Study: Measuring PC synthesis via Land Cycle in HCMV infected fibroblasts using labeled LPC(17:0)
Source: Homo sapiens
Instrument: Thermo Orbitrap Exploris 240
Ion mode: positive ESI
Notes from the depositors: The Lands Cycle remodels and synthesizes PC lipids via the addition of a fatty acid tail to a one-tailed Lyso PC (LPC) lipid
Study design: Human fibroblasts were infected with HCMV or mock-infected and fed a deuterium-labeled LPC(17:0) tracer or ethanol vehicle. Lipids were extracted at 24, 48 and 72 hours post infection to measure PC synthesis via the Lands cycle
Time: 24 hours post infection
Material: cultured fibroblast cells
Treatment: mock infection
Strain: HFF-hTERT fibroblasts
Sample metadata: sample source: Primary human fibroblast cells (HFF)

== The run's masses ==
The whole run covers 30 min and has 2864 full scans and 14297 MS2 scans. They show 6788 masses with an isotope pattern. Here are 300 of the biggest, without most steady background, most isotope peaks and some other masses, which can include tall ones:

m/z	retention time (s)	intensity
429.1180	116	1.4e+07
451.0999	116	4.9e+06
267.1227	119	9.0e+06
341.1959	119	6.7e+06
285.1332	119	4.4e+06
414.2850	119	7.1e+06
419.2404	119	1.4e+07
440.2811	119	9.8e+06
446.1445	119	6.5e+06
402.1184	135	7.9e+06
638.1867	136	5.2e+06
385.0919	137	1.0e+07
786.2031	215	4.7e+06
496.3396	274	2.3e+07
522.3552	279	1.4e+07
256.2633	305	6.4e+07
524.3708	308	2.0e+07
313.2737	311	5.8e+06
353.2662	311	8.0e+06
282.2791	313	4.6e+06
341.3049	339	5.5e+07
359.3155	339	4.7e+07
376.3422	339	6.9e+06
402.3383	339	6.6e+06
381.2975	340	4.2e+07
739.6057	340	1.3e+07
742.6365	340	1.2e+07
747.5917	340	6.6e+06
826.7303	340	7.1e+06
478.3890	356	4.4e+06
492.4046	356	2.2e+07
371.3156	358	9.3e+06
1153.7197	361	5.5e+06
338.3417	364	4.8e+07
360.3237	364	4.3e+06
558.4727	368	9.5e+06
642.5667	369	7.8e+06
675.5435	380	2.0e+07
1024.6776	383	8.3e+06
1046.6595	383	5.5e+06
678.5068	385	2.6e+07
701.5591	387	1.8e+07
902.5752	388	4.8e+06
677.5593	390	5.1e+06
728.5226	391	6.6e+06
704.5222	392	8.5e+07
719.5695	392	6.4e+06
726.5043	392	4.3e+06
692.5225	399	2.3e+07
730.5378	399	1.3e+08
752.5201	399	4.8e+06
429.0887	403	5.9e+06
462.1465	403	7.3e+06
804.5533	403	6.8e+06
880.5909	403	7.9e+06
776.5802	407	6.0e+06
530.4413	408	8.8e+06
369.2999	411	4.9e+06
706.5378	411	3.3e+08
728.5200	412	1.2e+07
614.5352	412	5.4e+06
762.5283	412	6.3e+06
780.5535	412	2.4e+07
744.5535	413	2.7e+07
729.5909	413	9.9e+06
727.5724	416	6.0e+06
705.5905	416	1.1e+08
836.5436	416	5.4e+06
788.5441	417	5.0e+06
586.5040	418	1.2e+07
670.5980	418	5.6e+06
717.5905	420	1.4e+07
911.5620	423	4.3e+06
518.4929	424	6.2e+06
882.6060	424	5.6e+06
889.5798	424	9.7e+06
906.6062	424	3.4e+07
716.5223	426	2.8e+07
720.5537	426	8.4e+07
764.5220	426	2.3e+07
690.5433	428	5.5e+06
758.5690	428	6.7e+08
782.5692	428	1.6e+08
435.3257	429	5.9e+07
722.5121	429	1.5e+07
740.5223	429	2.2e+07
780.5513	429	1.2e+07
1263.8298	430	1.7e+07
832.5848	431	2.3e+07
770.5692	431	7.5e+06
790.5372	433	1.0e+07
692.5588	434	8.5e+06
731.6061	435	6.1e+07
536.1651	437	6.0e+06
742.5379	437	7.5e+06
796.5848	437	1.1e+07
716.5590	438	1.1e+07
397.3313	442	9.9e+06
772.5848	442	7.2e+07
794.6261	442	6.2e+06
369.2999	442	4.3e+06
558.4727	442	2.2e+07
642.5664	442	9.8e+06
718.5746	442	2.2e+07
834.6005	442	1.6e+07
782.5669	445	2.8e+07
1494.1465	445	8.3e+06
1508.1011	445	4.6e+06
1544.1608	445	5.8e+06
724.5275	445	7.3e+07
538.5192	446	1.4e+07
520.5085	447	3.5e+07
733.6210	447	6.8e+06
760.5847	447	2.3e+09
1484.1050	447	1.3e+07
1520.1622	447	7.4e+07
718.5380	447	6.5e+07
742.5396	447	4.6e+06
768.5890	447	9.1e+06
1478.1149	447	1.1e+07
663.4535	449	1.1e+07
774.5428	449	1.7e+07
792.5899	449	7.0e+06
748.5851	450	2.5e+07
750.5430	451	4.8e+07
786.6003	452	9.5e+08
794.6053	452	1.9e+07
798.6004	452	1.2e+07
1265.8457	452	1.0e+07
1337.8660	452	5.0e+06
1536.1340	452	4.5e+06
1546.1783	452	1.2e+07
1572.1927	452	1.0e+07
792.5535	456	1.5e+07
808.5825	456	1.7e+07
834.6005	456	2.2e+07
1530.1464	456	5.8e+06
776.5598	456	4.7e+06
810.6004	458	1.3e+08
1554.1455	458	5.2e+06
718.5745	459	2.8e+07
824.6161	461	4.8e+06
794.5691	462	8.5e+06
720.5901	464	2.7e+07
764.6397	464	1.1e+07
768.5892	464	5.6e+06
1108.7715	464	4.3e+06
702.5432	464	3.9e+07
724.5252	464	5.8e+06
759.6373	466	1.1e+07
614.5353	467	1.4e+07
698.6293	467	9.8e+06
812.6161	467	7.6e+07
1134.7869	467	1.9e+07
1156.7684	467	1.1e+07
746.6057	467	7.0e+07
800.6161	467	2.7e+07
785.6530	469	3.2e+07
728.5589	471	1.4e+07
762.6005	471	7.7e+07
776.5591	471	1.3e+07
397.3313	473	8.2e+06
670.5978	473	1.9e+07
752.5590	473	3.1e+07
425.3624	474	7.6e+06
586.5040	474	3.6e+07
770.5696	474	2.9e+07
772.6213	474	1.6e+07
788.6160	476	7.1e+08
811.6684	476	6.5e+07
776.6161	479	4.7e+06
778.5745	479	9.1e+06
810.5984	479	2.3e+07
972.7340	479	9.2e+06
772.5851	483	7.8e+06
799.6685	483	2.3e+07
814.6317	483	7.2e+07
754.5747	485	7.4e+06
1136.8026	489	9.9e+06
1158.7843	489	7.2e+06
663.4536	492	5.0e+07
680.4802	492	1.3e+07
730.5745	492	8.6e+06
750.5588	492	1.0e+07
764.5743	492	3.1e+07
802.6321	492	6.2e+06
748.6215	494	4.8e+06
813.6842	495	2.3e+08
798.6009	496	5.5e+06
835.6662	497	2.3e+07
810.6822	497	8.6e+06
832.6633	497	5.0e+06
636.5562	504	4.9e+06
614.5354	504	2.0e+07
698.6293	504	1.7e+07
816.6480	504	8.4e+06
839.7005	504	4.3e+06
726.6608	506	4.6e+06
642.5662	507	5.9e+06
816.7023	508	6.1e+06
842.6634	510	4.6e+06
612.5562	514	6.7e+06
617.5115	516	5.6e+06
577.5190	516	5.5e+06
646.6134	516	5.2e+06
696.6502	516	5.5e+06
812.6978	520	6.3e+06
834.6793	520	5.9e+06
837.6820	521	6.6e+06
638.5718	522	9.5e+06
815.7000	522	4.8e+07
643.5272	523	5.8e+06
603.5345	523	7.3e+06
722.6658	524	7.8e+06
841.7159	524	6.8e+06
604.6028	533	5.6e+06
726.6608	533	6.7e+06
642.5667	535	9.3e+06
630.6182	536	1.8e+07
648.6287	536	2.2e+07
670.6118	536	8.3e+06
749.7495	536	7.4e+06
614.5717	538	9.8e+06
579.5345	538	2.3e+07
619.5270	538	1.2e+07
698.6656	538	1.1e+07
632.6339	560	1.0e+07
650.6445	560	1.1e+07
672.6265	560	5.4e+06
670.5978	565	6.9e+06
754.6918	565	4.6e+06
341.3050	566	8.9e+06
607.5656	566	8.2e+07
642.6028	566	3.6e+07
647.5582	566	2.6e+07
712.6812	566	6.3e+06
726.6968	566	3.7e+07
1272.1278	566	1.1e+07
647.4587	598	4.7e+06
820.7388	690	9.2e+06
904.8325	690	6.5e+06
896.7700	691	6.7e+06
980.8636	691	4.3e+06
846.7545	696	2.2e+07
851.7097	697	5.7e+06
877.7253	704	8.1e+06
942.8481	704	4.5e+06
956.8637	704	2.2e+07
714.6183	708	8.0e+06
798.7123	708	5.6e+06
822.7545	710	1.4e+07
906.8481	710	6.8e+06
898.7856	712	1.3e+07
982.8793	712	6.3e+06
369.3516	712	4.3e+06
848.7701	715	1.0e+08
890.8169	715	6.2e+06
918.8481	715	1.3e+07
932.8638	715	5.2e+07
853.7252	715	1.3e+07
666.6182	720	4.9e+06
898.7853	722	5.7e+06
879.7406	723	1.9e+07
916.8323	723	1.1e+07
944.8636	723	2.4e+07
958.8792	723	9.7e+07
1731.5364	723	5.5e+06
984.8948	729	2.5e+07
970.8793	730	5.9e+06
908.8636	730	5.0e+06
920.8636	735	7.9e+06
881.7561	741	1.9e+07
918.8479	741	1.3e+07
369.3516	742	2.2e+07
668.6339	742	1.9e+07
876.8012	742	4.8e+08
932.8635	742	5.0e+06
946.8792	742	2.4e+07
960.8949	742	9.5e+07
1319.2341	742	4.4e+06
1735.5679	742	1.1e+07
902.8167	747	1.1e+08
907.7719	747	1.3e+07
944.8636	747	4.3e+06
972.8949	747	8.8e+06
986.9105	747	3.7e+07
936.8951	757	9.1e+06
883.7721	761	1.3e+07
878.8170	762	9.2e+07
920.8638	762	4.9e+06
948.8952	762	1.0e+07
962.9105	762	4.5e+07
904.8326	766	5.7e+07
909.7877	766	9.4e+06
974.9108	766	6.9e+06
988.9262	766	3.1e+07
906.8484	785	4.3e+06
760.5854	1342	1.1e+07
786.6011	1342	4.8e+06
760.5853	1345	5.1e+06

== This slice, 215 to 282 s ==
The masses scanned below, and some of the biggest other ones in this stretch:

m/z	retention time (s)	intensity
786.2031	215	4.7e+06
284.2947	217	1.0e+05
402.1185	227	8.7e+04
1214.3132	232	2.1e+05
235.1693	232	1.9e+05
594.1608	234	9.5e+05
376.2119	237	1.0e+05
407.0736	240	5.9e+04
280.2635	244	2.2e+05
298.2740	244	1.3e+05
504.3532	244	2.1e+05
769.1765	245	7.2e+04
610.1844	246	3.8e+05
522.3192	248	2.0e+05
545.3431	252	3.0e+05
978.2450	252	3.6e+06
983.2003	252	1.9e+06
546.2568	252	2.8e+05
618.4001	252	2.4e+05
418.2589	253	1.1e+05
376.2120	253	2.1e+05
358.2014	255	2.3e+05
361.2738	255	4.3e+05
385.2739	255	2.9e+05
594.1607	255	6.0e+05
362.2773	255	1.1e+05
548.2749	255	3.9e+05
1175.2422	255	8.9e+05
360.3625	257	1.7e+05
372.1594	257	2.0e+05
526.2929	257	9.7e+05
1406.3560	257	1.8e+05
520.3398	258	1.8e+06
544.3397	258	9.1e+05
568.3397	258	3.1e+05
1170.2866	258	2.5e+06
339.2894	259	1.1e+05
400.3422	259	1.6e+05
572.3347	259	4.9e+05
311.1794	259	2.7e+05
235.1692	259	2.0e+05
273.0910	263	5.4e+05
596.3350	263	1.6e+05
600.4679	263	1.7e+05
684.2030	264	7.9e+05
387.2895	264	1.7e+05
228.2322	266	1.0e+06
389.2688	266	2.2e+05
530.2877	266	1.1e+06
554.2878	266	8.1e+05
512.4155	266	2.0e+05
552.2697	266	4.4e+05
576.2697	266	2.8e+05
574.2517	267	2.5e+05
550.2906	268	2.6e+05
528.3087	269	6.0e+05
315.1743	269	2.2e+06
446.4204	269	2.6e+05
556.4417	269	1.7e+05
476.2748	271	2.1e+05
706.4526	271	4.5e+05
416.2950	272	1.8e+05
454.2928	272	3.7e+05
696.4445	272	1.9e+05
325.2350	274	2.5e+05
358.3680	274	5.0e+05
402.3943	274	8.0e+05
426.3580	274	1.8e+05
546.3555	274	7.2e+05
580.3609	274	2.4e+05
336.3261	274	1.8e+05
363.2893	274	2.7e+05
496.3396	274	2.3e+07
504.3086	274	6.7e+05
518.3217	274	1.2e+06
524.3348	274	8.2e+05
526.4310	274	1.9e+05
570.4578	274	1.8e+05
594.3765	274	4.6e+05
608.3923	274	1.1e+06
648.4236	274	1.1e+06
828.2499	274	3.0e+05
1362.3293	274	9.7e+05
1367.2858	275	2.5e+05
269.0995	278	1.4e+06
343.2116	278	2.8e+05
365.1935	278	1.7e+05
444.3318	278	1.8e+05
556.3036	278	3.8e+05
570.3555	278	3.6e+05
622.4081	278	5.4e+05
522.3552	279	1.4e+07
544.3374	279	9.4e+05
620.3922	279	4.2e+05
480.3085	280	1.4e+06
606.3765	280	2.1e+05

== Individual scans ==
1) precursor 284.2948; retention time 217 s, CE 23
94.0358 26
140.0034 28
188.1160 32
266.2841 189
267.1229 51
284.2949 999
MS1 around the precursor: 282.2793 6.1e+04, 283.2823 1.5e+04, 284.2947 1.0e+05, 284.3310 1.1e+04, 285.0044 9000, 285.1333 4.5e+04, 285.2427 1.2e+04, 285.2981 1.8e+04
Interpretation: Composition C18H38NO+; not identified further. Confidence 1.00.

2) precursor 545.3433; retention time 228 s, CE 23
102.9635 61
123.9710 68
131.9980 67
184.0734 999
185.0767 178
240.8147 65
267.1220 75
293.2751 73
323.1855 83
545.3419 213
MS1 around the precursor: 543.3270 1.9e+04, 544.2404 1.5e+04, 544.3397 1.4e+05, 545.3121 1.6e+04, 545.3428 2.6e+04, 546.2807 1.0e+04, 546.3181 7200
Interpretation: Tentatively the lipid LPC 20:4 (C28H50NO7P, [M+H]+). The selected precursor is its M+1 isotope peak. Confidence 0.69.

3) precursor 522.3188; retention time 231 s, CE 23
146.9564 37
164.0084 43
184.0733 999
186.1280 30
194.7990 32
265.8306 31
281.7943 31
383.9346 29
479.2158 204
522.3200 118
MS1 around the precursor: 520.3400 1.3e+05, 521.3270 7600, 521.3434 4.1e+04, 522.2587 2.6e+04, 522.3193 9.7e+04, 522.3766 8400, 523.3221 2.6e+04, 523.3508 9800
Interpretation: Ion formula probably C25H49NO8P+. Confidence 0.68. Class: Glycerophospholipids.

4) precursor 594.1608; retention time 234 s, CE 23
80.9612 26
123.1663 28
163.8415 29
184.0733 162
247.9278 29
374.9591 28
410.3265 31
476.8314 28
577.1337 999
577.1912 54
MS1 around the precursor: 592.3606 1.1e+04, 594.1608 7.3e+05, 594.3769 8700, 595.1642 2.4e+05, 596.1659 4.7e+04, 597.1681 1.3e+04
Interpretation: Precursor loses NH3 to 577.1337. Ion formula probably C30H28NO12+. This scan alone may not settle the call. Confidence 0.70.

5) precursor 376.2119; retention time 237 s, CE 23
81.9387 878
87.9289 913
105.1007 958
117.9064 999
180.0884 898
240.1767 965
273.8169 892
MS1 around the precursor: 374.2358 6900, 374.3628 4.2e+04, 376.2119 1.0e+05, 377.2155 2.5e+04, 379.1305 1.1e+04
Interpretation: Ion formula probably C21H30NO5+. This scan alone may not settle the call. Much of the strong signal is not assigned to this ion.

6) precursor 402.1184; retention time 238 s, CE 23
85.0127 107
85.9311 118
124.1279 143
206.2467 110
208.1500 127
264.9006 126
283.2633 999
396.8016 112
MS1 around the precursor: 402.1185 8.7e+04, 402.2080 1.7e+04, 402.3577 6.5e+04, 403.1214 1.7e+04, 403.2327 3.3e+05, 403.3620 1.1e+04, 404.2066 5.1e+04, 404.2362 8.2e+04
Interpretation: Ion formula probably C20H20NO8+. Another ion of the same compound would help confirm this.

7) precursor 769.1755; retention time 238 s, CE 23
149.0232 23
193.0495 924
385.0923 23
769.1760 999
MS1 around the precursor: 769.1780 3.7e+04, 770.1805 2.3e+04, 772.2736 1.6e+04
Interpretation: Ion formula probably C40H33O16+. Another ion of the same compound would help confirm this. Confidence 0.83.

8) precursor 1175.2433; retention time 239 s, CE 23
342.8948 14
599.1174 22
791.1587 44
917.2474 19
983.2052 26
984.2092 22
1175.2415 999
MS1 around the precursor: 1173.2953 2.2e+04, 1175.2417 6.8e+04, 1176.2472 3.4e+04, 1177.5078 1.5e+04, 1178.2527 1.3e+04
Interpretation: Ion formula probably C60H48NaO24+. Another ion of the same compound would help confirm this. Confidence 0.77.

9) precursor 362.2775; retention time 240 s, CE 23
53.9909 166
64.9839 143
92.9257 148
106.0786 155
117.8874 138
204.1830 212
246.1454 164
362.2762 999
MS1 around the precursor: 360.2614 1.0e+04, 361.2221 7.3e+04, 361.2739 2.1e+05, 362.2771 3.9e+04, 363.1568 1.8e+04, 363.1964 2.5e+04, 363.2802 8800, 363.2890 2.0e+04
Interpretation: Ion formula probably C23H37O3+. The selected precursor is its M+1 isotope peak.

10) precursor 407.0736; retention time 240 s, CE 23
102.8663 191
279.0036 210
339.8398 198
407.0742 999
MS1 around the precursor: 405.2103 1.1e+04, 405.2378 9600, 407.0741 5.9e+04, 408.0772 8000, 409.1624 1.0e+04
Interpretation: Ion formula probably C20H16NaO8+. Another ion of the same compound would help confirm this.

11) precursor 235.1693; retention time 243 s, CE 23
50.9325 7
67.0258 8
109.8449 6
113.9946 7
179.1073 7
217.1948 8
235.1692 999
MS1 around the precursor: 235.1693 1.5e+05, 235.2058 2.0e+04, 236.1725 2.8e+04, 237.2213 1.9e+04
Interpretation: Precursor loses C4H8 to 179.1073. Ion formula probably C15H23O2+. This scan alone may not settle the call.

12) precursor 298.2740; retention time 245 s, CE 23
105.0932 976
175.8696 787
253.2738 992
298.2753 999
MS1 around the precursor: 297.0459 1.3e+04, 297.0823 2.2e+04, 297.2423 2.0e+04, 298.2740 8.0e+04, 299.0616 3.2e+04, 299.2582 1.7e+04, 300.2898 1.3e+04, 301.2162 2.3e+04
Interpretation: Ion formula probably C18H36NO2+. Much of the strong signal is not assigned to this ion.

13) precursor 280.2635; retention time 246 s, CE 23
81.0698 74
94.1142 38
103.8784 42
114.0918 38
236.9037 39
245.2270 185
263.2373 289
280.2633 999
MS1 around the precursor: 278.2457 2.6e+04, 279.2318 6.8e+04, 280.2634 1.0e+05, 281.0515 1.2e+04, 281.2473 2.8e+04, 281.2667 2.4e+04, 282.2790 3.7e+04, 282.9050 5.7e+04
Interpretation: Precursor loses NH3 to 263.2373, H2O + NH3 to 245.2270. Tentatively the lipid FA 18:2 amide (C18H33NO, [M+H]+). Confidence 0.53.

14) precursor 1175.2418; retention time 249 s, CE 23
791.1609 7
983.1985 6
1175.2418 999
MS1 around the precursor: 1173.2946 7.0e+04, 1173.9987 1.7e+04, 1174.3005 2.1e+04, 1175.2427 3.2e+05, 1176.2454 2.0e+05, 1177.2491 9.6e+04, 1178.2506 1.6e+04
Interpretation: [M+Na]+ of C60H48O24; best candidate, uncertain: O=C1OCCOC(=O)c2ccc(cc2)C(=O)OCCOC(=O)c2ccc(cc2)C(=O)OCCOC(=O)c2ccc(cc2)C(=O)OCCOC(=O)c2ccc(cc2)C(=O)OCCOC(=O)c2ccc(cc2)C(=O)OCCOC(=O)c2ccc1cc2. Another ion of the same compound would help confirm this. Confidence 0.61.

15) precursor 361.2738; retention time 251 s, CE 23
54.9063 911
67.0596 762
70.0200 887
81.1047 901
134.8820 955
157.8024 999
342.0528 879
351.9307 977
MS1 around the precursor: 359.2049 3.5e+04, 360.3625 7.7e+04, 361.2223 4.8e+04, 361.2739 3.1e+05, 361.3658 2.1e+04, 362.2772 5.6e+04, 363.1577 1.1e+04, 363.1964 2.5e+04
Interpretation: Composition C23H37O3+; not identified further. This scan alone may not settle the call. Much of the strong signal is not assigned to this ion.

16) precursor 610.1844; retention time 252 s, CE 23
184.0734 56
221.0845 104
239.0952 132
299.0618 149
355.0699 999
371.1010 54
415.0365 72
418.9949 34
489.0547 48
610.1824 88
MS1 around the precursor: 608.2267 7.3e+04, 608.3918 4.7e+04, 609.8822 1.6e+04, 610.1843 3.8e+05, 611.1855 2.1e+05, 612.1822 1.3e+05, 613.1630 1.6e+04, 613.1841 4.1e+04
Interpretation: Reads as siloxane background ion. Confidence 0.95.

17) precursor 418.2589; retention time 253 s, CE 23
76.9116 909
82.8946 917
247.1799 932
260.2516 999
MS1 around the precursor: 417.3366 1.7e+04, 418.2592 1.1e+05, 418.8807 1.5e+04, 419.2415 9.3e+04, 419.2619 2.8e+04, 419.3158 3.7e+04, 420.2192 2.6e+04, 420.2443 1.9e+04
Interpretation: Ion formula probably C24H36NO5+. Another ion of the same compound would help confirm this.

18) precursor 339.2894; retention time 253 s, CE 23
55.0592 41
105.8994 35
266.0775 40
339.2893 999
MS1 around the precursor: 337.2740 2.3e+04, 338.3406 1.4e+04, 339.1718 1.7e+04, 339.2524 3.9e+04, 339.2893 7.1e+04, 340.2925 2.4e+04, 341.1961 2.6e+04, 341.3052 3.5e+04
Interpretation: Ion formula probably C21H39O3+. This scan alone may not settle the call.

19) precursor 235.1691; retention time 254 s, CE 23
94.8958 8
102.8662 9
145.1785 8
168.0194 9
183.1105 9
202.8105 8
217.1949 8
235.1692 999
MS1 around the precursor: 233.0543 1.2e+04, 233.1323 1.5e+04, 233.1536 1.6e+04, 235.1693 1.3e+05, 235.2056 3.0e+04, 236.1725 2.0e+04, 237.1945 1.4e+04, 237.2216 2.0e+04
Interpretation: Ion formula probably C15H23O2+.

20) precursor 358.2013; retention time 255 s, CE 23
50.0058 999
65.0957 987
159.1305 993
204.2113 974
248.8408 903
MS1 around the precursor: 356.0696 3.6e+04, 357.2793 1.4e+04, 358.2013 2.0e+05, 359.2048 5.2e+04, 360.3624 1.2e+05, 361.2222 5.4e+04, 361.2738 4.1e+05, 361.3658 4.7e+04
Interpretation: Ion formula probably C21H28NO4+. This scan alone may not settle the call.

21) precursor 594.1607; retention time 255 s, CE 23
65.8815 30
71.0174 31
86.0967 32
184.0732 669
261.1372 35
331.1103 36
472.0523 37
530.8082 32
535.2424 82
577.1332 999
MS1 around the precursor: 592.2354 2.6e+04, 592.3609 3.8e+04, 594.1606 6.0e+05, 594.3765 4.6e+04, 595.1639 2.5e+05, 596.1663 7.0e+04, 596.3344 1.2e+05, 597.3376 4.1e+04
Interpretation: Precursor loses NH3 to 577.1332. Candidate ion formulas, none certain: C30H28NO12+ 0.85. If right, neutral C30H24O12, [M+NH4]+.

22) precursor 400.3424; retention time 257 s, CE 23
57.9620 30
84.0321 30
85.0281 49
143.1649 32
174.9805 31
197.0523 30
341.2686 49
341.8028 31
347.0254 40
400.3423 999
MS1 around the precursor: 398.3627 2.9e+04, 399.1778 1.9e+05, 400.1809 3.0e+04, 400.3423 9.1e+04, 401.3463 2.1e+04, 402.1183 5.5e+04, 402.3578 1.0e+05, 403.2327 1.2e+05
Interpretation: Precursor loses C3H9N to 341.2686. Composition C23H46NO4+; not identified further.

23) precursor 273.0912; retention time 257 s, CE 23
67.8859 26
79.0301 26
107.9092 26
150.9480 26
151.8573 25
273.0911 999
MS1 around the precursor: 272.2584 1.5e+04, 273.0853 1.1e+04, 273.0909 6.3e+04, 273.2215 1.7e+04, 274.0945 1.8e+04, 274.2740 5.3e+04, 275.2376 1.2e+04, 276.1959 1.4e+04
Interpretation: Ion formula probably C19H13O2+. This scan alone may not settle the call.

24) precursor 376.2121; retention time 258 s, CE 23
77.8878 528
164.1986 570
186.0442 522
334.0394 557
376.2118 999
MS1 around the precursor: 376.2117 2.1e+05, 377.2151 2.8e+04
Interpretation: Ion formula probably C21H30NO5+. Another ion of the same compound would help confirm this. Much of the strong signal is not assigned to this ion.

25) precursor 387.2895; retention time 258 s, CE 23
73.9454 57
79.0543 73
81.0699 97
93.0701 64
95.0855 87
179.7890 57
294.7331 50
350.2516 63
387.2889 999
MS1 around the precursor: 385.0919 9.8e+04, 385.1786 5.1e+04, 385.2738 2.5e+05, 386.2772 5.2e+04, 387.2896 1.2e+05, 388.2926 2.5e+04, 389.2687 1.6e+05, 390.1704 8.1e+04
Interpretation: Ion formula probably C25H39O3+. Confidence 0.71.
Ranked candidates for C25H38O3 [M+H]+: CC(=CCCC1CCOC1)CCC=C(C)CCCC(C)C=C1C=C(C)C(=O)O1 (0.12); none of these (0.88)

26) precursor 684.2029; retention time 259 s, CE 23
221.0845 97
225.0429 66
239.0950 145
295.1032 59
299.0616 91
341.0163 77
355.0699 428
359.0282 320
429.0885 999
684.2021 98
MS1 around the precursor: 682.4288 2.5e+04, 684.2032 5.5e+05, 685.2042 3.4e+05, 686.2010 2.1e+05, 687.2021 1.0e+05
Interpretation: Reads as siloxane background ion. Confidence 0.95.

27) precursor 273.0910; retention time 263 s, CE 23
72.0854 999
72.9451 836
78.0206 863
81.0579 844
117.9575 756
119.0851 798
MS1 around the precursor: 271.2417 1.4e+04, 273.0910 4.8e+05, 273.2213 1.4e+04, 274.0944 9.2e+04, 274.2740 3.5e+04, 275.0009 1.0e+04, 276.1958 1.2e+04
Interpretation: Ion formula probably C19H13O2+. This scan alone may not settle the call. Much of the strong signal is not assigned to this ion.

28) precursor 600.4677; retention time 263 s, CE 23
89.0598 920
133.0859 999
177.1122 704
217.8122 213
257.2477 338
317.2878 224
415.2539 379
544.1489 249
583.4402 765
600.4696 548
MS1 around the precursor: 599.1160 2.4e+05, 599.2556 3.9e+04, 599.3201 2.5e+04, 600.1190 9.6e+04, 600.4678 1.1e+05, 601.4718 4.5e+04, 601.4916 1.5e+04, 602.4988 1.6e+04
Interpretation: [M+NH4]+ of C30H62O10: Polidocanol, CCCCCCCCCCCCOCCOCCOCCOCCOCCOCCOCCOCCOCCO, or an isomer much like it. Confidence 1.00. Class: Organooxygen compounds.
Ranked candidates for C30H62O10 [M+NH4]+: Polidocanol, CCCCCCCCCCCCOCCOCCOCCOCCOCCOCCOCCOCCOCCO (0.47); none of these (0.53)

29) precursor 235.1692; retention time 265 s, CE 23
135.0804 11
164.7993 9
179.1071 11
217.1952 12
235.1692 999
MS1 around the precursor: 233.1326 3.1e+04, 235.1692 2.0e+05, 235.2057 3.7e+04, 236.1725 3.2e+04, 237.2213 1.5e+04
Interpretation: Precursor loses C4H8 to 179.1071. Composition C15H23O2+; not identified further. Confidence 0.92.

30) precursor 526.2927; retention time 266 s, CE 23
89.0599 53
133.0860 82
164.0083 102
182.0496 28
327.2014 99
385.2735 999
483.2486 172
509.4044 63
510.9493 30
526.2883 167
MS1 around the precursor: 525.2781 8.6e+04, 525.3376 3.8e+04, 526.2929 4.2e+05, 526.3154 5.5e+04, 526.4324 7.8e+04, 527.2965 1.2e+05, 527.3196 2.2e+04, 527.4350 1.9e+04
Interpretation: Precursor loses C2H8NO4P to 385.2735. Tentatively the lipid PE O-20:3 (C25H46NO7P, [M+Na]+). Confidence 0.50.

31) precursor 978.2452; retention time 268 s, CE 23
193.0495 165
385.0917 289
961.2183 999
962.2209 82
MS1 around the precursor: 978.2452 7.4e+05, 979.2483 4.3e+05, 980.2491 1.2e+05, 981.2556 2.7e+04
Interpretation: Precursor loses NH3 to 961.2183. Likely O=C1OCCOC(=O)c2ccc(cc2)C(=O)OCCOC(=O)c2ccc(cc2)C(=O)OCCOC(=O)c2ccc(cc2)C(=O)OCCOC(=O)c2ccc(cc2)C(=O)OCCOC(=O)c2ccc1cc2 (C50H40O20, [M+NH4]+). Confidence 0.80.
Ranked candidates for C50H40O20 [M+NH4]+: O=C1OCCOC(=O)c2ccc(cc2)C(=O)OCCOC(=O)c2ccc(cc2)C(=O)OCCOC(=O)c2ccc(cc2)C(=O)OCCOC(=O)c2ccc(cc2)C(=O)OCCOC(=O)c2ccc1cc2 (0.80); none of these (0.20)

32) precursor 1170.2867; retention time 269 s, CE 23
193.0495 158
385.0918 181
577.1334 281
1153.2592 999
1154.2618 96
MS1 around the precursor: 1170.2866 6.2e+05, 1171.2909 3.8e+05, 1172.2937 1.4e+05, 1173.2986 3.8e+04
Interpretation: This mass peaks at the same time as that of scan 14, and together they fit one molecule, C60H48O24, as [M+Na]+ there and [M+NH4]+ here. Precursor loses NH3 to 1153.2592. [M+NH4]+ of C60H48O24; best candidate, uncertain: O=C1OCCOC(=O)c2ccc(cc2)C(=O)OCCOC(=O)c2ccc(cc2)C(=O)OCCOC(=O)c2ccc(cc2)C(=O)OCCOC(=O)c2ccc(cc2)C(=O)OCCOC(=O)c2ccc(cc2)C(=O)OCCOC(=O)c2ccc1cc2. Confidence 0.67.
Ranked candidates for C60H48O24 [M+NH4]+: O=C1OCCOC(=O)c2ccc(cc2)C(=O)OCCOC(=O)c2ccc(cc2)C(=O)OCCOC(=O)c2ccc(cc2)C(=O)OCCOC(=O)c2ccc(cc2)C(=O)OCCOC(=O)c2ccc(cc2)C(=O)OCCOC(=O)c2ccc1cc2 (0.67); none of these (0.33)

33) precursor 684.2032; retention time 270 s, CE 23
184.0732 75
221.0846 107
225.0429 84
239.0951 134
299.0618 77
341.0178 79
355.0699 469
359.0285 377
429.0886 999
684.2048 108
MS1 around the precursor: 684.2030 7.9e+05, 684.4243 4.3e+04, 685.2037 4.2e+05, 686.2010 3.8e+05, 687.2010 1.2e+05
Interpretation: Reads as siloxane background ion. Confidence 0.95.

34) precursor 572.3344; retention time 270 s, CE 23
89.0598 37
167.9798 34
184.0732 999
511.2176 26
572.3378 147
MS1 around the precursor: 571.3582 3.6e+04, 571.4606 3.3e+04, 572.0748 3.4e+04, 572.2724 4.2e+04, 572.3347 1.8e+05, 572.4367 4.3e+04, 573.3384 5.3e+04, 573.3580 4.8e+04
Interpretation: Ion formula probably C27H52NNaO8P+. Another ion of the same compound would help confirm this. Confidence 0.55.

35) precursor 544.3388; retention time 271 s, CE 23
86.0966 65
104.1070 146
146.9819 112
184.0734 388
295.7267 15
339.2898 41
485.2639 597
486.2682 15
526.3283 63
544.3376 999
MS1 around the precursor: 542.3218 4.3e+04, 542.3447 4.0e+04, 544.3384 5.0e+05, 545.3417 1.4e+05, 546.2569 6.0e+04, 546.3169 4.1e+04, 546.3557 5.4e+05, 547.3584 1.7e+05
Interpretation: Precursor loses H2O to 526.3283. Composition C28H51NO7P+; not identified further. This scan alone may not settle the call.

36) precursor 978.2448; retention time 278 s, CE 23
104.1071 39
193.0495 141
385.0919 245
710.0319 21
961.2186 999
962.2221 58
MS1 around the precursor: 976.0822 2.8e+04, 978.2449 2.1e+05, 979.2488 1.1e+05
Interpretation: Precursor loses NH3 to 961.2186. Likely O=C1OCCOC(=O)c2ccc(cc2)C(=O)OCCOC(=O)c2ccc(cc2)C(=O)OCCOC(=O)c2ccc(cc2)C(=O)OCCOC(=O)c2ccc(cc2)C(=O)OCCOC(=O)c2ccc1cc2 (C50H40O20, [M+NH4]+). Confidence 0.80.
Ranked candidates for C50H40O20 [M+NH4]+: O=C1OCCOC(=O)c2ccc(cc2)C(=O)OCCOC(=O)c2ccc(cc2)C(=O)OCCOC(=O)c2ccc(cc2)C(=O)OCCOC(=O)c2ccc(cc2)C(=O)OCCOC(=O)c2ccc1cc2 (0.80); none of these (0.20)

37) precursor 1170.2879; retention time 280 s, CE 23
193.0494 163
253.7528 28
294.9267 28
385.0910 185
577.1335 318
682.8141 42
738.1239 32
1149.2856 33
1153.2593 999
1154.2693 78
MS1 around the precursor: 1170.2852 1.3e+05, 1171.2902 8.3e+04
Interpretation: This mass peaks at the same time as that of scan 14, and together they fit one molecule, C60H48O24, as [M+Na]+ there and [M+NH4]+ here. Precursor loses NH3 to 1153.2593. [M+NH4]+ of C60H48O24; best candidate, uncertain: O=C1OCCOC(=O)c2ccc(cc2)C(=O)OCCOC(=O)c2ccc(cc2)C(=O)OCCOC(=O)c2ccc(cc2)C(=O)OCCOC(=O)c2ccc(cc2)C(=O)OCCOC(=O)c2ccc(cc2)C(=O)OCCOC(=O)c2ccc1cc2. Confidence 0.67.
Ranked candidates for C60H48O24 [M+NH4]+: O=C1OCCOC(=O)c2ccc(cc2)C(=O)OCCOC(=O)c2ccc(cc2)C(=O)OCCOC(=O)c2ccc(cc2)C(=O)OCCOC(=O)c2ccc(cc2)C(=O)OCCOC(=O)c2ccc(cc2)C(=O)OCCOC(=O)c2ccc1cc2 (0.67); none of these (0.33)

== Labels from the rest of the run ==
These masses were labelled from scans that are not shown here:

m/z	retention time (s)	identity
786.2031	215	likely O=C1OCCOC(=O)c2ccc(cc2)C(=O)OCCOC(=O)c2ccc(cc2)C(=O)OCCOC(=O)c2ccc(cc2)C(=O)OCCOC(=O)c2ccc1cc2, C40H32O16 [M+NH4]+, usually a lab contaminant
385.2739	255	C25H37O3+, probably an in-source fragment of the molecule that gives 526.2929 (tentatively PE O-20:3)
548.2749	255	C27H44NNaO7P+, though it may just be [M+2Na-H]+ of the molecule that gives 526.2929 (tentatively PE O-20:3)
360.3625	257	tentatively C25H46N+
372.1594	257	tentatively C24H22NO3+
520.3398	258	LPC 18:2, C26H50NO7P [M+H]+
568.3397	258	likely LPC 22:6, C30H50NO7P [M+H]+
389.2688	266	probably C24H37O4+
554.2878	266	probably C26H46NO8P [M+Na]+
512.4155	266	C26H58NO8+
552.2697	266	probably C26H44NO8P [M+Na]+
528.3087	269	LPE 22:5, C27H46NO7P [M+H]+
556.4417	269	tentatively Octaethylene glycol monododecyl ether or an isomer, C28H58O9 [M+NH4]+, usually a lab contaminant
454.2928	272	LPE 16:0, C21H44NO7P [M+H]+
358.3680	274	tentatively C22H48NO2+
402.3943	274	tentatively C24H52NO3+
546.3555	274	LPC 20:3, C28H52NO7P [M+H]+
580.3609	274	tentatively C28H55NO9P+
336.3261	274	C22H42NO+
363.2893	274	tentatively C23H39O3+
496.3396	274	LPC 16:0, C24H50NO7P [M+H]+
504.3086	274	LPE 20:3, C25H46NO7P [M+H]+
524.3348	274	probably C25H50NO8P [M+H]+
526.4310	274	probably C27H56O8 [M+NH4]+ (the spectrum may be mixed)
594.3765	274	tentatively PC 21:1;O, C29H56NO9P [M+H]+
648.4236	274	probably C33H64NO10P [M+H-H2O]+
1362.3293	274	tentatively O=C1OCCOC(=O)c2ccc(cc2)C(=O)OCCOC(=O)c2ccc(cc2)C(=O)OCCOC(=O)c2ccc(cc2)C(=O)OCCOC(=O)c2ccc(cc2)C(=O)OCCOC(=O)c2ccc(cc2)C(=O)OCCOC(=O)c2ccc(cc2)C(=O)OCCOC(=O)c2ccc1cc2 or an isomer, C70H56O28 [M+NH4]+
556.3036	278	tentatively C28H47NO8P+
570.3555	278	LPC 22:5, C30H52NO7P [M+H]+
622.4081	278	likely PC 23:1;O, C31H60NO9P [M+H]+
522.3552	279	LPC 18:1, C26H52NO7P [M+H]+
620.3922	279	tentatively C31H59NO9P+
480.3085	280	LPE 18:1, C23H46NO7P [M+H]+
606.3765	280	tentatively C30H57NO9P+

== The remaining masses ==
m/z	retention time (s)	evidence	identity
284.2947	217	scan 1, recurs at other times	C18H38NO+ (perhaps background, or a peak's tail)
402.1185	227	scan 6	tentatively C20H20NO8+
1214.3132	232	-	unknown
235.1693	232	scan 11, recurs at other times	tentatively C15H23O2+ (perhaps background, or a peak's tail)
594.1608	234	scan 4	tentatively C30H28NO12+
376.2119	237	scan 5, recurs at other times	tentatively C21H30NO5+ (the spectrum may be mixed) (perhaps background, or a peak's tail)
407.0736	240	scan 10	tentatively C20H16NaO8+
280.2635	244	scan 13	tentatively FA 18:2 amide, C18H33NO [M+H]+
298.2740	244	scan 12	tentatively C18H36NO2+ (the spectrum may be mixed)
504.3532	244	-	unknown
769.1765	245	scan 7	tentatively C40H33O16+
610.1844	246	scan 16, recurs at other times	probably a siloxane background ion (perhaps background, or a peak's tail)
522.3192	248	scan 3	tentatively C25H49NO8P+
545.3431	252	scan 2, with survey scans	probably an isotope peak of 544.3397
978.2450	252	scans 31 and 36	likely O=C1OCCOC(=O)c2ccc(cc2)C(=O)OCCOC(=O)c2ccc(cc2)C(=O)OCCOC(=O)c2ccc(cc2)C(=O)OCCOC(=O)c2ccc(cc2)C(=O)OCCOC(=O)c2ccc1cc2, C50H40O20 [M+NH4]+, usually a lab contaminant
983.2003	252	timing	probably [M+Na]+ of the molecule that gives 978.2450 (C50H40O20), usually a lab contaminant
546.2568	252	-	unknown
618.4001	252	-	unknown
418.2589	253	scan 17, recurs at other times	tentatively C24H36NO5+ (perhaps background, or a peak's tail)
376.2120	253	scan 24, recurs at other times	tentatively C21H30NO5+ (the spectrum may be mixed) (perhaps background, or a peak's tail)
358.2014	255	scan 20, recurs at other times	tentatively C21H28NO4+ (perhaps background, or a peak's tail)
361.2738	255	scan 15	probably C23H37O3+ (the spectrum may be mixed)
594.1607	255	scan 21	unknown
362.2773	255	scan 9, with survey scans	probably an isotope peak of 361.2738
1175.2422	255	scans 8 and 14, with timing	probably [M+Na]+ of the molecule that gives 1170.2866 (C60H48O24)
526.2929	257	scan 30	tentatively PE O-20:3, C25H46NO7P [M+Na]+
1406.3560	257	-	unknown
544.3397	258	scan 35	probably C28H51NO7P+
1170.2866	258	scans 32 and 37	tentatively O=C1OCCOC(=O)c2ccc(cc2)C(=O)OCCOC(=O)c2ccc(cc2)C(=O)OCCOC(=O)c2ccc(cc2)C(=O)OCCOC(=O)c2ccc(cc2)C(=O)OCCOC(=O)c2ccc(cc2)C(=O)OCCOC(=O)c2ccc1cc2, C60H48O24 [M+NH4]+
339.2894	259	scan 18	tentatively C21H39O3+
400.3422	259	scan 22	probably C23H46NO4+
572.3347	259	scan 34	tentatively C27H52NNaO8P+
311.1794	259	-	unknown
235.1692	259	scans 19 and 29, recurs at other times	tentatively C15H23O2+ (perhaps background, or a peak's tail)
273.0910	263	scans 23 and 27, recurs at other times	tentatively C19H13O2+ (perhaps background, or a peak's tail)
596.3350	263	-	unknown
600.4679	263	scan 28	Polidocanol or an isomer, C30H62O10 [M+NH4]+, usually a lab contaminant
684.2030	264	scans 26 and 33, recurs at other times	probably a siloxane background ion (perhaps background, or a peak's tail)
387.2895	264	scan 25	tentatively C25H39O3+
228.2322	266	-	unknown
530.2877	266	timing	probably [M+H]+ of the molecule that gives 552.2697 (C26H44NO8P)
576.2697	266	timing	probably [M+2Na-H]+ of the molecule that gives 554.2878 (C26H46NO8P)
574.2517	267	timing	probably [M+2Na-H]+ of the molecule that gives 552.2697 (C26H44NO8P)
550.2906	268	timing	probably [M+Na]+ of the molecule that gives 528.3087 (LPE 22:5)
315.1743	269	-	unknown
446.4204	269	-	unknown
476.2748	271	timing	probably [M+Na]+ of the molecule that gives 454.2928 (LPE 16:0)
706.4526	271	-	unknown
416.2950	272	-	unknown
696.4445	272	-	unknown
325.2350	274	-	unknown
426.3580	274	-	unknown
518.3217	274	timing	probably [M+Na]+ of the molecule that gives 496.3396 (LPC 16:0)
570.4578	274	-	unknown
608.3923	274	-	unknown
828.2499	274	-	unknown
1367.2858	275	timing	probably [M+Na]+ of the molecule that gives 1362.3293 (C70H56O28)
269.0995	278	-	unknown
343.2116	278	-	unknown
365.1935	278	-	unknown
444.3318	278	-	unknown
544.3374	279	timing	probably [M+Na]+ of the molecule that gives 522.3552 (LPC 18:1)

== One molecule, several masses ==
- At 252 s, 2 masses probably come from one molecule, likely O=C1OCCOC(=O)c2ccc(cc2)C(=O)OCCOC(=O)c2ccc(cc2)C(=O)OCCOC(=O)c2ccc(cc2)C(=O)OCCOC(=O)c2ccc(cc2)C(=O)OCCOC(=O)c2ccc1cc2 (C50H40O20), usually a lab contaminant: 978.2450 [M+NH4]+ and 983.2003 [M+Na]+.
- At 257 s, 2 masses probably come from one molecule, tentatively PE O-20:3 (C25H46NO7P): 526.2929 [M+Na]+ and 385.2739 fragment.
- At 258 s, 2 masses probably come from one molecule, tentatively O=C1OCCOC(=O)c2ccc(cc2)C(=O)OCCOC(=O)c2ccc(cc2)C(=O)OCCOC(=O)c2ccc(cc2)C(=O)OCCOC(=O)c2ccc(cc2)C(=O)OCCOC(=O)c2ccc(cc2)C(=O)OCCOC(=O)c2ccc1cc2 (C60H48O24): 1170.2866 [M+NH4]+ and 1175.2422 [M+Na]+.
- At 266 s, 2 masses probably come from one molecule, C26H46NO8P: 554.2878 [M+Na]+ and 576.2697 [M+2Na-H]+.
- At 266 s, 3 masses probably come from one molecule, C26H44NO8P: 552.2697 [M+Na]+, 530.2877 [M+H]+ and 574.2517 [M+2Na-H]+.
- At 269 s, 2 masses probably come from one molecule, LPE 22:5 (C27H46NO7P): 528.3087 [M+H]+ and 550.2906 [M+Na]+.
- At 272 s, 2 masses probably come from one molecule, LPE 16:0 (C21H44NO7P): 454.2928 [M+H]+ and 476.2748 [M+Na]+.
- At 274 s, 2 masses probably come from one molecule, LPC 16:0 (C24H50NO7P): 496.3396 [M+H]+ and 518.3217 [M+Na]+.
- At 274 s, 2 masses probably come from one molecule, tentatively O=C1OCCOC(=O)c2ccc(cc2)C(=O)OCCOC(=O)c2ccc(cc2)C(=O)OCCOC(=O)c2ccc(cc2)C(=O)OCCOC(=O)c2ccc(cc2)C(=O)OCCOC(=O)c2ccc(cc2)C(=O)OCCOC(=O)c2ccc(cc2)C(=O)OCCOC(=O)c2ccc1cc2 or an isomer (C70H56O28): 1362.3293 [M+NH4]+ and 1367.2858 [M+Na]+.
- At 279 s, 2 masses probably come from one molecule, LPC 18:1 (C26H52NO7P): 522.3552 [M+H]+ and 544.3374 [M+Na]+.